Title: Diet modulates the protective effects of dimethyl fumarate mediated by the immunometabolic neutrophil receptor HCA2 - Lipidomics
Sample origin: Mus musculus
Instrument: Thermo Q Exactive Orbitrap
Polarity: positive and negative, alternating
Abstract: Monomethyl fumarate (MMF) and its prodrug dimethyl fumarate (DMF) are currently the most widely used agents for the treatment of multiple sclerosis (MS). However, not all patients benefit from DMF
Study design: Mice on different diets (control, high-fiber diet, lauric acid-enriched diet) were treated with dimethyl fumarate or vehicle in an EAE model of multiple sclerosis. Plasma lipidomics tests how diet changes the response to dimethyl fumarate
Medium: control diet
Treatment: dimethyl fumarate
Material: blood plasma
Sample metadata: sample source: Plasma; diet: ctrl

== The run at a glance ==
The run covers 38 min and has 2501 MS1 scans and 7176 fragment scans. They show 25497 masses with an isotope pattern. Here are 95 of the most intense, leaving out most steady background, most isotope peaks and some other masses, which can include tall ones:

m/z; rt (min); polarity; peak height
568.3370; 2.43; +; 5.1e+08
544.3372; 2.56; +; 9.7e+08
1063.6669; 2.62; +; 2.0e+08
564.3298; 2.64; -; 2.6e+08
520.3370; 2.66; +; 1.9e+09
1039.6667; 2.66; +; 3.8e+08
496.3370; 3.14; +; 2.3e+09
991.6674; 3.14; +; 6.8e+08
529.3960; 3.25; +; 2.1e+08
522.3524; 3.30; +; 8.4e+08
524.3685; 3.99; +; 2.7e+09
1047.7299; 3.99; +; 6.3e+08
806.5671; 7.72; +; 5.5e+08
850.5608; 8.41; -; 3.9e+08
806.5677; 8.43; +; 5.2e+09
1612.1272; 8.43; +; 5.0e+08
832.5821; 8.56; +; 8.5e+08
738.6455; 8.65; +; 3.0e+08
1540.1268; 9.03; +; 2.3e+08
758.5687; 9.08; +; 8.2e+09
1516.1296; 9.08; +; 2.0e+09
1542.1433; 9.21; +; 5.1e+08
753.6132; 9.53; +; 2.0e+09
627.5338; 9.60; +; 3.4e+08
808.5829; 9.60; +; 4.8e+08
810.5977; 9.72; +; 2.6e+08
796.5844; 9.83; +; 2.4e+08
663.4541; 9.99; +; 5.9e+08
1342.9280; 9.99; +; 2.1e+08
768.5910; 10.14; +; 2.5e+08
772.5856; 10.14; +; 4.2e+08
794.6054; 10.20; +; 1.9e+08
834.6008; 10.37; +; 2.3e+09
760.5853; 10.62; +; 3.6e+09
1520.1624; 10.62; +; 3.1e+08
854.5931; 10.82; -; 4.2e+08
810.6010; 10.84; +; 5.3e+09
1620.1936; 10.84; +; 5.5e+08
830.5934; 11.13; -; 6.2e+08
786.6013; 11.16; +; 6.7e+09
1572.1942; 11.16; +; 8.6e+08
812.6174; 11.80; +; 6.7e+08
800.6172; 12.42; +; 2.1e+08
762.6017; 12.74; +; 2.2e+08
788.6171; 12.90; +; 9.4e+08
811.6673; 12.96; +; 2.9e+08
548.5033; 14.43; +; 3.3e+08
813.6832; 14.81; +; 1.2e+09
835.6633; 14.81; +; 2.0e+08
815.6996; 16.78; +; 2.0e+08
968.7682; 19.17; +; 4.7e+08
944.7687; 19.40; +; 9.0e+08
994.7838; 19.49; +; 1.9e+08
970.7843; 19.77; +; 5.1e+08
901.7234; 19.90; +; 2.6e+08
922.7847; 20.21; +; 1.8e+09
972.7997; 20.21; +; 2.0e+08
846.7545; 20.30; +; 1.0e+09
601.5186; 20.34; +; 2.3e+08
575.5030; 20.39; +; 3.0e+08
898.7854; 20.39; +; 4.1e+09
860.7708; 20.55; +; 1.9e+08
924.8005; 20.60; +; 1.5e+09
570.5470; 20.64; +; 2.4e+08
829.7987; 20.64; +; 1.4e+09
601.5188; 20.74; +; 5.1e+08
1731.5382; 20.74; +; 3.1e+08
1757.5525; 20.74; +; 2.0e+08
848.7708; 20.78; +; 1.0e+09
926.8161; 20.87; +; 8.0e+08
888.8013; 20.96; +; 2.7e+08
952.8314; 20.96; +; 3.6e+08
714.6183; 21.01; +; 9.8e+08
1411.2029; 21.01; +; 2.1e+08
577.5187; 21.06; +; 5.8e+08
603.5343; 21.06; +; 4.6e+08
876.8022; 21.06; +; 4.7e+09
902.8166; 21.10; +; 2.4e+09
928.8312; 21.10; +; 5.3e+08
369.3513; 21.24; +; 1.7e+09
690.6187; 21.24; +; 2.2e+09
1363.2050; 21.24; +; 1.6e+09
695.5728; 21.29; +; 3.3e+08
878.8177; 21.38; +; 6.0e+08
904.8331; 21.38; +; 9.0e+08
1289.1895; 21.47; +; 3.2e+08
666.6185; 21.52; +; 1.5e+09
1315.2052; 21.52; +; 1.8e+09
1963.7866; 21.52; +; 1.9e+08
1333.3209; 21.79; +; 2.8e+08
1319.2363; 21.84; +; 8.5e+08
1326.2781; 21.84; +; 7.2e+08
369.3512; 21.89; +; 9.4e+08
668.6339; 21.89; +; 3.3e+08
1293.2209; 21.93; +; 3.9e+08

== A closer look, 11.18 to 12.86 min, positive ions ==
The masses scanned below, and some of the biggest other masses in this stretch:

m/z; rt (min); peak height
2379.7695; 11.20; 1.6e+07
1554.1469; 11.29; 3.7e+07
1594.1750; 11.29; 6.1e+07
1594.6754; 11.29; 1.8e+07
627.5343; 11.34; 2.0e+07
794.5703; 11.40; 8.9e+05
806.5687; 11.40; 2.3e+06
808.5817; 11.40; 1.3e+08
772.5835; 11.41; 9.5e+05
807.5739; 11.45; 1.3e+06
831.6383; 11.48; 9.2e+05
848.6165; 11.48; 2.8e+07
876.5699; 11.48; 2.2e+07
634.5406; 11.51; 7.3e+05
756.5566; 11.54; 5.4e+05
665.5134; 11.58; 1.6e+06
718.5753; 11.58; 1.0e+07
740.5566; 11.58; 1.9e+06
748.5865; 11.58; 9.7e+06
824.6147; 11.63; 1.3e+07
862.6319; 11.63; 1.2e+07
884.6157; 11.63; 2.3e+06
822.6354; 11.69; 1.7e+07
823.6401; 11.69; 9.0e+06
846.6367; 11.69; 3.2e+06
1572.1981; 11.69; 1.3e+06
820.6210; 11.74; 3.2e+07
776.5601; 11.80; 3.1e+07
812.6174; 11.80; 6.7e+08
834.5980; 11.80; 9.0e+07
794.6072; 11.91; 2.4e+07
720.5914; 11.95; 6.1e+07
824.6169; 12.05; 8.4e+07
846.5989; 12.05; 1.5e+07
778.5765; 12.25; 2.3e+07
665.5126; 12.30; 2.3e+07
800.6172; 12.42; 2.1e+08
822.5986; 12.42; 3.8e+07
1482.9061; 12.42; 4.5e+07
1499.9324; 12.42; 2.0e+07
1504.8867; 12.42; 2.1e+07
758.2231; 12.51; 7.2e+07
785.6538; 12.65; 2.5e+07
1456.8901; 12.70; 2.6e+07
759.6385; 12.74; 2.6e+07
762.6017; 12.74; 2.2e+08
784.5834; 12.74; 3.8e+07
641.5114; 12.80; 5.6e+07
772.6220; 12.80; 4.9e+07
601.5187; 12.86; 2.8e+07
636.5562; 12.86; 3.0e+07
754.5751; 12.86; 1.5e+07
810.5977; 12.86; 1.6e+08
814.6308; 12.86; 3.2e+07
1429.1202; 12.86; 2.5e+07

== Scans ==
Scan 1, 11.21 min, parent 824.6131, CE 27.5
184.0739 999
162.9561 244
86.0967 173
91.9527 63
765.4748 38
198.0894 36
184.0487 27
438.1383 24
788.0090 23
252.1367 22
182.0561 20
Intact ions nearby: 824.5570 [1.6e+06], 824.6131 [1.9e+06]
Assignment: Composition C47H87NO8P+; not identified further.
Fragment ions:
86.0967 C5H12N+
184.0739 C5H15NO4P+

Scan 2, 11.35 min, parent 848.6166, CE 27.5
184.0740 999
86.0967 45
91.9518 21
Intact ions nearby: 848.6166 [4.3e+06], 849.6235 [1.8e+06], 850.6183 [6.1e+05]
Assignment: Composition C49H87NO8P+; not identified further.
Fragment ions:
86.0967 C5H12N+
184.0740 C5H15NO4P+

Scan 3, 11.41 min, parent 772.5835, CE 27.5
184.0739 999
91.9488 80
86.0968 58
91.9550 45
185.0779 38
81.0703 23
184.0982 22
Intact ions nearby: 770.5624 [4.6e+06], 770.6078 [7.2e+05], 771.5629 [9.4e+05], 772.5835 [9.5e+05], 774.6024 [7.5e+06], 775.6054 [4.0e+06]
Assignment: Composition C43H83NO8P+; not identified further.
Fragment ions:
86.0968 C5H12N+
184.0739 C5H15NO4P+

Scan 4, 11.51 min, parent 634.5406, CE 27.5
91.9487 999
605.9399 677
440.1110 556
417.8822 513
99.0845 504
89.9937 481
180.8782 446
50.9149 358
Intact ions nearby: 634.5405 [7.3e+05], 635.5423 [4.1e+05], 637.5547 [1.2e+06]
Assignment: Likely inorganic or metal-containing ion.

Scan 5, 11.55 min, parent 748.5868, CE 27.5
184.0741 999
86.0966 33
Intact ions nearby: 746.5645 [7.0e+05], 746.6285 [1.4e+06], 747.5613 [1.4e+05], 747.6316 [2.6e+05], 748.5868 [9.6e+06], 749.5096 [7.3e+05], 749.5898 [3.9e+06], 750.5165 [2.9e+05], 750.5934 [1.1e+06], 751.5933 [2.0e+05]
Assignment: Ion C41H83NO8P+, likely [M+H]+ of C41H82NO8P; structure open.
Fragment ions:
184.0741 C5H15NO4P+

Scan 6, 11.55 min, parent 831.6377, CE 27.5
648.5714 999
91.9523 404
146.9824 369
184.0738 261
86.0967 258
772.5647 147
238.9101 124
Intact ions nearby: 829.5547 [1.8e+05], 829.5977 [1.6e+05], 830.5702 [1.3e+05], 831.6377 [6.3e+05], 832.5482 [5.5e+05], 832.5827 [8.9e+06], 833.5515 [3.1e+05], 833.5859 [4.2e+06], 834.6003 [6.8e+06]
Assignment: Ion C47H89N2NaO6P+, likely [M+Na]+ of C47H89N2O6P; structure open.
Fragment ions:
86.0967 C5H12N+
146.9824 C2H5NaO4P+
772.5647 C44H80NNaO6P+

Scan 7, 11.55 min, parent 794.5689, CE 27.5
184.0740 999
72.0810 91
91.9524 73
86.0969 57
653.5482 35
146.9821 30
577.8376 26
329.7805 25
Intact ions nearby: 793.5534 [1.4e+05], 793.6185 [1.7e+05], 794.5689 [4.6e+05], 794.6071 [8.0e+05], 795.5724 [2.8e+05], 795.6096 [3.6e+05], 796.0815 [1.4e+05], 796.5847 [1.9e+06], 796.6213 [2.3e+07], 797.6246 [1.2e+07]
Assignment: Ion C45H81NO8P+, likely [M+H]+ of C45H80NO8P; structure open.
Fragment ions:
72.0810 C4H10N+
86.0969 C5H12N+
184.0740 C5H15NO4P+

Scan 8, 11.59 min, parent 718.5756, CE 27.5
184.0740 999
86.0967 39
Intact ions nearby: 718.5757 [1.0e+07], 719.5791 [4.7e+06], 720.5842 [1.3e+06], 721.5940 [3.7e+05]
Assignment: Ion C40H81NO7P+, likely [M+H]+ of C40H80NO7P; structure open.
Fragment ions:
184.0740 C5H15NO4P+

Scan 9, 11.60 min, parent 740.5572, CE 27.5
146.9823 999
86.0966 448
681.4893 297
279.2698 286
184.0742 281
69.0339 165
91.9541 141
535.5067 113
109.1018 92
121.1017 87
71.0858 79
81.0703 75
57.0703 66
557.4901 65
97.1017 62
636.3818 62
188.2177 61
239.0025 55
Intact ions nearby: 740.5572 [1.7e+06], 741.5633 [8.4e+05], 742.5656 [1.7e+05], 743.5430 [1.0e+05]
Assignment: Appears at about the same time as scan 8, and the two masses fit one molecule, C40H80NO7P, as [M+H]+ there and [M+Na]+ here. The ion is then C40H80NNaO7P+.
Fragment ions:
57.0703 C4H9+
69.0339 C4H5O+
71.0858 C5H11+
81.0703 C6H9+
86.0966 C5H12N+
97.1017 C7H13+
109.1018 C8H13+
121.1017 C9H13+
146.9823 C2H5NaO4P+
279.2698 C19H35O+
681.4893 C37H71NaO7P+

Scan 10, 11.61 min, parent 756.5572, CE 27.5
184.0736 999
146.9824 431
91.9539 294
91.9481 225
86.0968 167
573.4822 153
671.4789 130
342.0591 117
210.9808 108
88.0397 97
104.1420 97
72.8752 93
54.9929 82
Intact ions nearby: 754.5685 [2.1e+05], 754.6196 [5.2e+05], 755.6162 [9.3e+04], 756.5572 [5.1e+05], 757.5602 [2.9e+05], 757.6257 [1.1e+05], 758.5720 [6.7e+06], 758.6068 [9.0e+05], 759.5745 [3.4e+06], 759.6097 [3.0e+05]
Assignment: Ion C42H79NO8P+, likely [M+H]+ of C42H78NO8P; structure open.
Fragment ions:
86.0968 C5H12N+
88.0397 C3H6NO2+
184.0736 C5H15NO4P+
671.4789 C41H68O5P+

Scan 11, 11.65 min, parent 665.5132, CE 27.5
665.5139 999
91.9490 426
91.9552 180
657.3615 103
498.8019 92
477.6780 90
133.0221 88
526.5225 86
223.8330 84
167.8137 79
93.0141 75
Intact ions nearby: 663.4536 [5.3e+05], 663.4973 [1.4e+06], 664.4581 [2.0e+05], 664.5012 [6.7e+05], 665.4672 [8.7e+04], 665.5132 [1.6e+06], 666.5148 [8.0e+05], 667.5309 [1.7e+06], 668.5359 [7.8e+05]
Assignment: Likely inorganic or metal-containing ion.

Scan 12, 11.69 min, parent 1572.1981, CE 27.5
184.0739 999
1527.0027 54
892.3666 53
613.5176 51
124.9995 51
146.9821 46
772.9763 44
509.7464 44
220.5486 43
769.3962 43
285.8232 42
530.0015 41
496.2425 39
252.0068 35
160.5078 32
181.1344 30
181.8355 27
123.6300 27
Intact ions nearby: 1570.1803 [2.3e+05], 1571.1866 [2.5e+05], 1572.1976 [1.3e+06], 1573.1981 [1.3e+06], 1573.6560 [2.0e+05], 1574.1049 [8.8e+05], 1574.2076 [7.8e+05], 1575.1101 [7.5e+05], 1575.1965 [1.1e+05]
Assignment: Likely the lipid PC 36:2 (C44H84NO8P, [2M+H]+). This ion alone may not settle the call.
Fragment ions:
184.0739 C5H15NO4P+

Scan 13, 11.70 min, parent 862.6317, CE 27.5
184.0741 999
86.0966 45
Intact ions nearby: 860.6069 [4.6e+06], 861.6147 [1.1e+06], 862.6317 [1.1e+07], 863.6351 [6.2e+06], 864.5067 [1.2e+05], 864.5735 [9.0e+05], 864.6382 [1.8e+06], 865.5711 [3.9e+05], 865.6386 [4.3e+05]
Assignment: Ion C50H89NO8P+, likely [M+H]+ of C50H88NO8P; structure open.
Fragment ions:
86.0966 C5H12N+
184.0741 C5H15NO4P+

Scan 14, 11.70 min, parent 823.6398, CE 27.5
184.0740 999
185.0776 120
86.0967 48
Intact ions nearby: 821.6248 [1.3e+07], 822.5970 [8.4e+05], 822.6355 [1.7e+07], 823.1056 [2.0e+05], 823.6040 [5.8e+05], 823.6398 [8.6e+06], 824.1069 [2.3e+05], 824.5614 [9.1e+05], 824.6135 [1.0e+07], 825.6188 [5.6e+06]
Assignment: Likely the lipid PC O-40:5 (C48H88NO7P, [M+H]+). The selected precursor is its M+1 isotope peak.

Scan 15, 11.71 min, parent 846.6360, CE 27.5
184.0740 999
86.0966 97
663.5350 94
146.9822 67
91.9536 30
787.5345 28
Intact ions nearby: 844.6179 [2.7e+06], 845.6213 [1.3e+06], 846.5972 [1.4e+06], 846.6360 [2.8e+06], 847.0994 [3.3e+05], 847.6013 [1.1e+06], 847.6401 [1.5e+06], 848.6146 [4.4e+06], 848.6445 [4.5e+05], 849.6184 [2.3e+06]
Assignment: Ion C50H89NO7P+, likely [M+H]+ of C50H88NO7P; structure open.
Fragment ions:
86.0966 C5H12N+
184.0740 C5H15NO4P+

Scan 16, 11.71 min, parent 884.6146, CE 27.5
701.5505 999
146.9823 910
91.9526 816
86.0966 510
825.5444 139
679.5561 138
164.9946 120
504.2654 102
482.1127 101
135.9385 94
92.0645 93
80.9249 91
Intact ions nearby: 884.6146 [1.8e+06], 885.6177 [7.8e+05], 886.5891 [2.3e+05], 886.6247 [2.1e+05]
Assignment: Appears at about the same time as scan 13, and the two masses fit one molecule, C50H88NO8P, as [M+H]+ there and [M+Na]+ here. Likely the lipid PC 42:6 (C50H88NO8P, [M+Na]+). This ion alone may not settle the call.
Fragment ions:
86.0966 C5H12N+
146.9823 C2H5NaO4P+
825.5444 C47H79NaO8P+

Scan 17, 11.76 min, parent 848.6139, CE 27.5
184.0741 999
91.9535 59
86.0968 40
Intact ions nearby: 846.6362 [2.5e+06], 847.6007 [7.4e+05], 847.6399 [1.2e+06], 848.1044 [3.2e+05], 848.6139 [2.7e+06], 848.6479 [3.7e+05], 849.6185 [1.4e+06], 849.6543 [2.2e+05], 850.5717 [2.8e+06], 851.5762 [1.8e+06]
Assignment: Composition C49H87NO8P+; not identified further.
Fragment ions:
184.0741 C5H15NO4P+

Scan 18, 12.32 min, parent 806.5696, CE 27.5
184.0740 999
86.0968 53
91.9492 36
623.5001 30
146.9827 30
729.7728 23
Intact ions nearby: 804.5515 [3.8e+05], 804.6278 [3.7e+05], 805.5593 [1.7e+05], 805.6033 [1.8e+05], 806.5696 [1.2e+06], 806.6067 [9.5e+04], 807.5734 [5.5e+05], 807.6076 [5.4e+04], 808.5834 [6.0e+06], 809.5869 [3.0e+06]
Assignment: Ion C46H81NO8P+, likely [M+H]+ of C46H80NO8P; structure open.
Fragment ions:
86.0968 C5H12N+
184.0740 C5H15NO4P+

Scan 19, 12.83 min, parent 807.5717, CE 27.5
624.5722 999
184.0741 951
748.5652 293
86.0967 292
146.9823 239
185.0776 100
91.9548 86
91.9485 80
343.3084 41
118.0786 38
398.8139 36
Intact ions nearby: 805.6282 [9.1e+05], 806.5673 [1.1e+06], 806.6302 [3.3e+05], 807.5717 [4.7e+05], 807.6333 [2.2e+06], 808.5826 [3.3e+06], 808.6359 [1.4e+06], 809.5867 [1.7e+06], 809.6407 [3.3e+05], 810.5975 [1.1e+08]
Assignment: Likely the lipid PC 38:6 (C46H80NO8P, [M+H]+). The selected precursor is its M+1 isotope peak. The spectrum may be mixed.

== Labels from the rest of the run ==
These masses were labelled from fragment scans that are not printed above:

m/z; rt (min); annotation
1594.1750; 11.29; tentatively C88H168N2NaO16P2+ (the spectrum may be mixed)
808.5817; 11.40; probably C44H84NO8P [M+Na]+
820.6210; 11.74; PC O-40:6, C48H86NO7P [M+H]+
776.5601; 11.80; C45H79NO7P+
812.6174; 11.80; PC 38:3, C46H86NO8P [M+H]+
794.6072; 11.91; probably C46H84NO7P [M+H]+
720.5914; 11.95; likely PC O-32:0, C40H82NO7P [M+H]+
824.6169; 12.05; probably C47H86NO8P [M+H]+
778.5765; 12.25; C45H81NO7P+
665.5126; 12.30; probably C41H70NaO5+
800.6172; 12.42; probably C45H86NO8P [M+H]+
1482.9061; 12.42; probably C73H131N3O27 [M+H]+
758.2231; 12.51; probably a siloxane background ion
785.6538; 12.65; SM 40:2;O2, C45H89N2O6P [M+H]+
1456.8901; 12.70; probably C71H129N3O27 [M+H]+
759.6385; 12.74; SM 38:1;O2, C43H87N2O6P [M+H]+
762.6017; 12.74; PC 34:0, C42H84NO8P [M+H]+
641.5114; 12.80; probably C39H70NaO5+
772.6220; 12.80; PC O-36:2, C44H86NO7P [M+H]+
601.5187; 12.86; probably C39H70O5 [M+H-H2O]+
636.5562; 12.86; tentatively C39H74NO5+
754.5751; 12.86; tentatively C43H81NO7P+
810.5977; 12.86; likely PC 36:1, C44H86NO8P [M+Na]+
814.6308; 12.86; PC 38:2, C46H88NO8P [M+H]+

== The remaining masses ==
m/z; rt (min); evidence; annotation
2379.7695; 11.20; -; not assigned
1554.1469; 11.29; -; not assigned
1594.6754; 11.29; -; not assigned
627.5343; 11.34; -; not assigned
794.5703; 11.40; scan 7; probably C45H80NO8P [M+H]+
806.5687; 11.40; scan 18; probably C46H80NO8P [M+H]+
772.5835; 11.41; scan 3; C43H83NO8P+
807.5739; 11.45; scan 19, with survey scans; probably an isotope peak of 806.5687
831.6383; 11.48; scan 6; probably C47H89N2O6P [M+Na]+
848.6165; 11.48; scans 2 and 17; C49H87NO8P+
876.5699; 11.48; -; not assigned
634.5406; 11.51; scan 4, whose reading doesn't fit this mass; not assigned
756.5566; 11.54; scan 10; probably C42H78NO8P [M+H]+
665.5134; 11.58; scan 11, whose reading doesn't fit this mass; not assigned
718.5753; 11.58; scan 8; probably C40H80NO7P [M+H]+
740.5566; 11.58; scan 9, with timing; probably [M+Na]+ of the molecule that gives 718.5753 (C40H80NO7P)
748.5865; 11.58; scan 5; probably C41H82NO8P [M+H]+
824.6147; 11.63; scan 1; C47H87NO8P+
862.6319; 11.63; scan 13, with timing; probably [M+H]+ of the molecule that gives 884.6157 (likely PC 42:6)
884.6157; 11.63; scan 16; likely PC 42:6, C50H88NO8P [M+Na]+
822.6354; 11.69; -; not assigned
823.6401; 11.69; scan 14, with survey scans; probably an isotope peak of 822.6354
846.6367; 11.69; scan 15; probably C50H88NO7P [M+H]+
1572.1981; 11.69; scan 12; likely PC 36:2, C44H84NO8P [2M+H]+
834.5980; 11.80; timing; probably [M+Na]+ of the molecule that gives 812.6174 (PC 38:3)
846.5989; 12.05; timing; probably [M+Na]+ of the molecule that gives 824.6169 (C47H86NO8P)
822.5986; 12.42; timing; probably [M+Na]+ of the molecule that gives 800.6172 (C45H86NO8P)
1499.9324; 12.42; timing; probably [M+NH4]+ of the molecule that gives 1482.9061 (C73H131N3O27)
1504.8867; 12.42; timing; probably [M+Na]+ of the molecule that gives 1482.9061 (C73H131N3O27)
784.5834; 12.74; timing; probably [M+Na]+ of the molecule that gives 762.6017 (PC 34:0)
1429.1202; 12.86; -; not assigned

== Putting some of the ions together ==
- At 11.58 min, 2 masses probably come from one molecule, C40H80NO7P: 718.5753 [M+H]+ and 740.5566 [M+Na]+.
- At 11.63 min, 2 masses probably come from one molecule, likely PC 42:6 (C50H88NO8P): 884.6157 [M+Na]+ and 862.6319 [M+H]+.
- At 11.80 min, 2 masses probably come from one molecule, PC 38:3 (C46H86NO8P): 812.6174 [M+H]+ and 834.5980 [M+Na]+.
- At 12.05 min, 2 masses probably come from one molecule, C47H86NO8P: 824.6169 [M+H]+ and 846.5989 [M+Na]+.
- At 12.42 min, 2 masses probably come from one molecule, C45H86NO8P: 800.6172 [M+H]+ and 822.5986 [M+Na]+.
- At 12.42 min, 3 masses probably come from one molecule, C73H131N3O27: 1482.9061 [M+H]+, 1504.8867 [M+Na]+ and 1499.9324 [M+NH4]+.
- At 12.74 min, 2 masses probably come from one molecule, PC 34:0 (C42H84NO8P): 762.6017 [M+H]+ and 784.5834 [M+Na]+.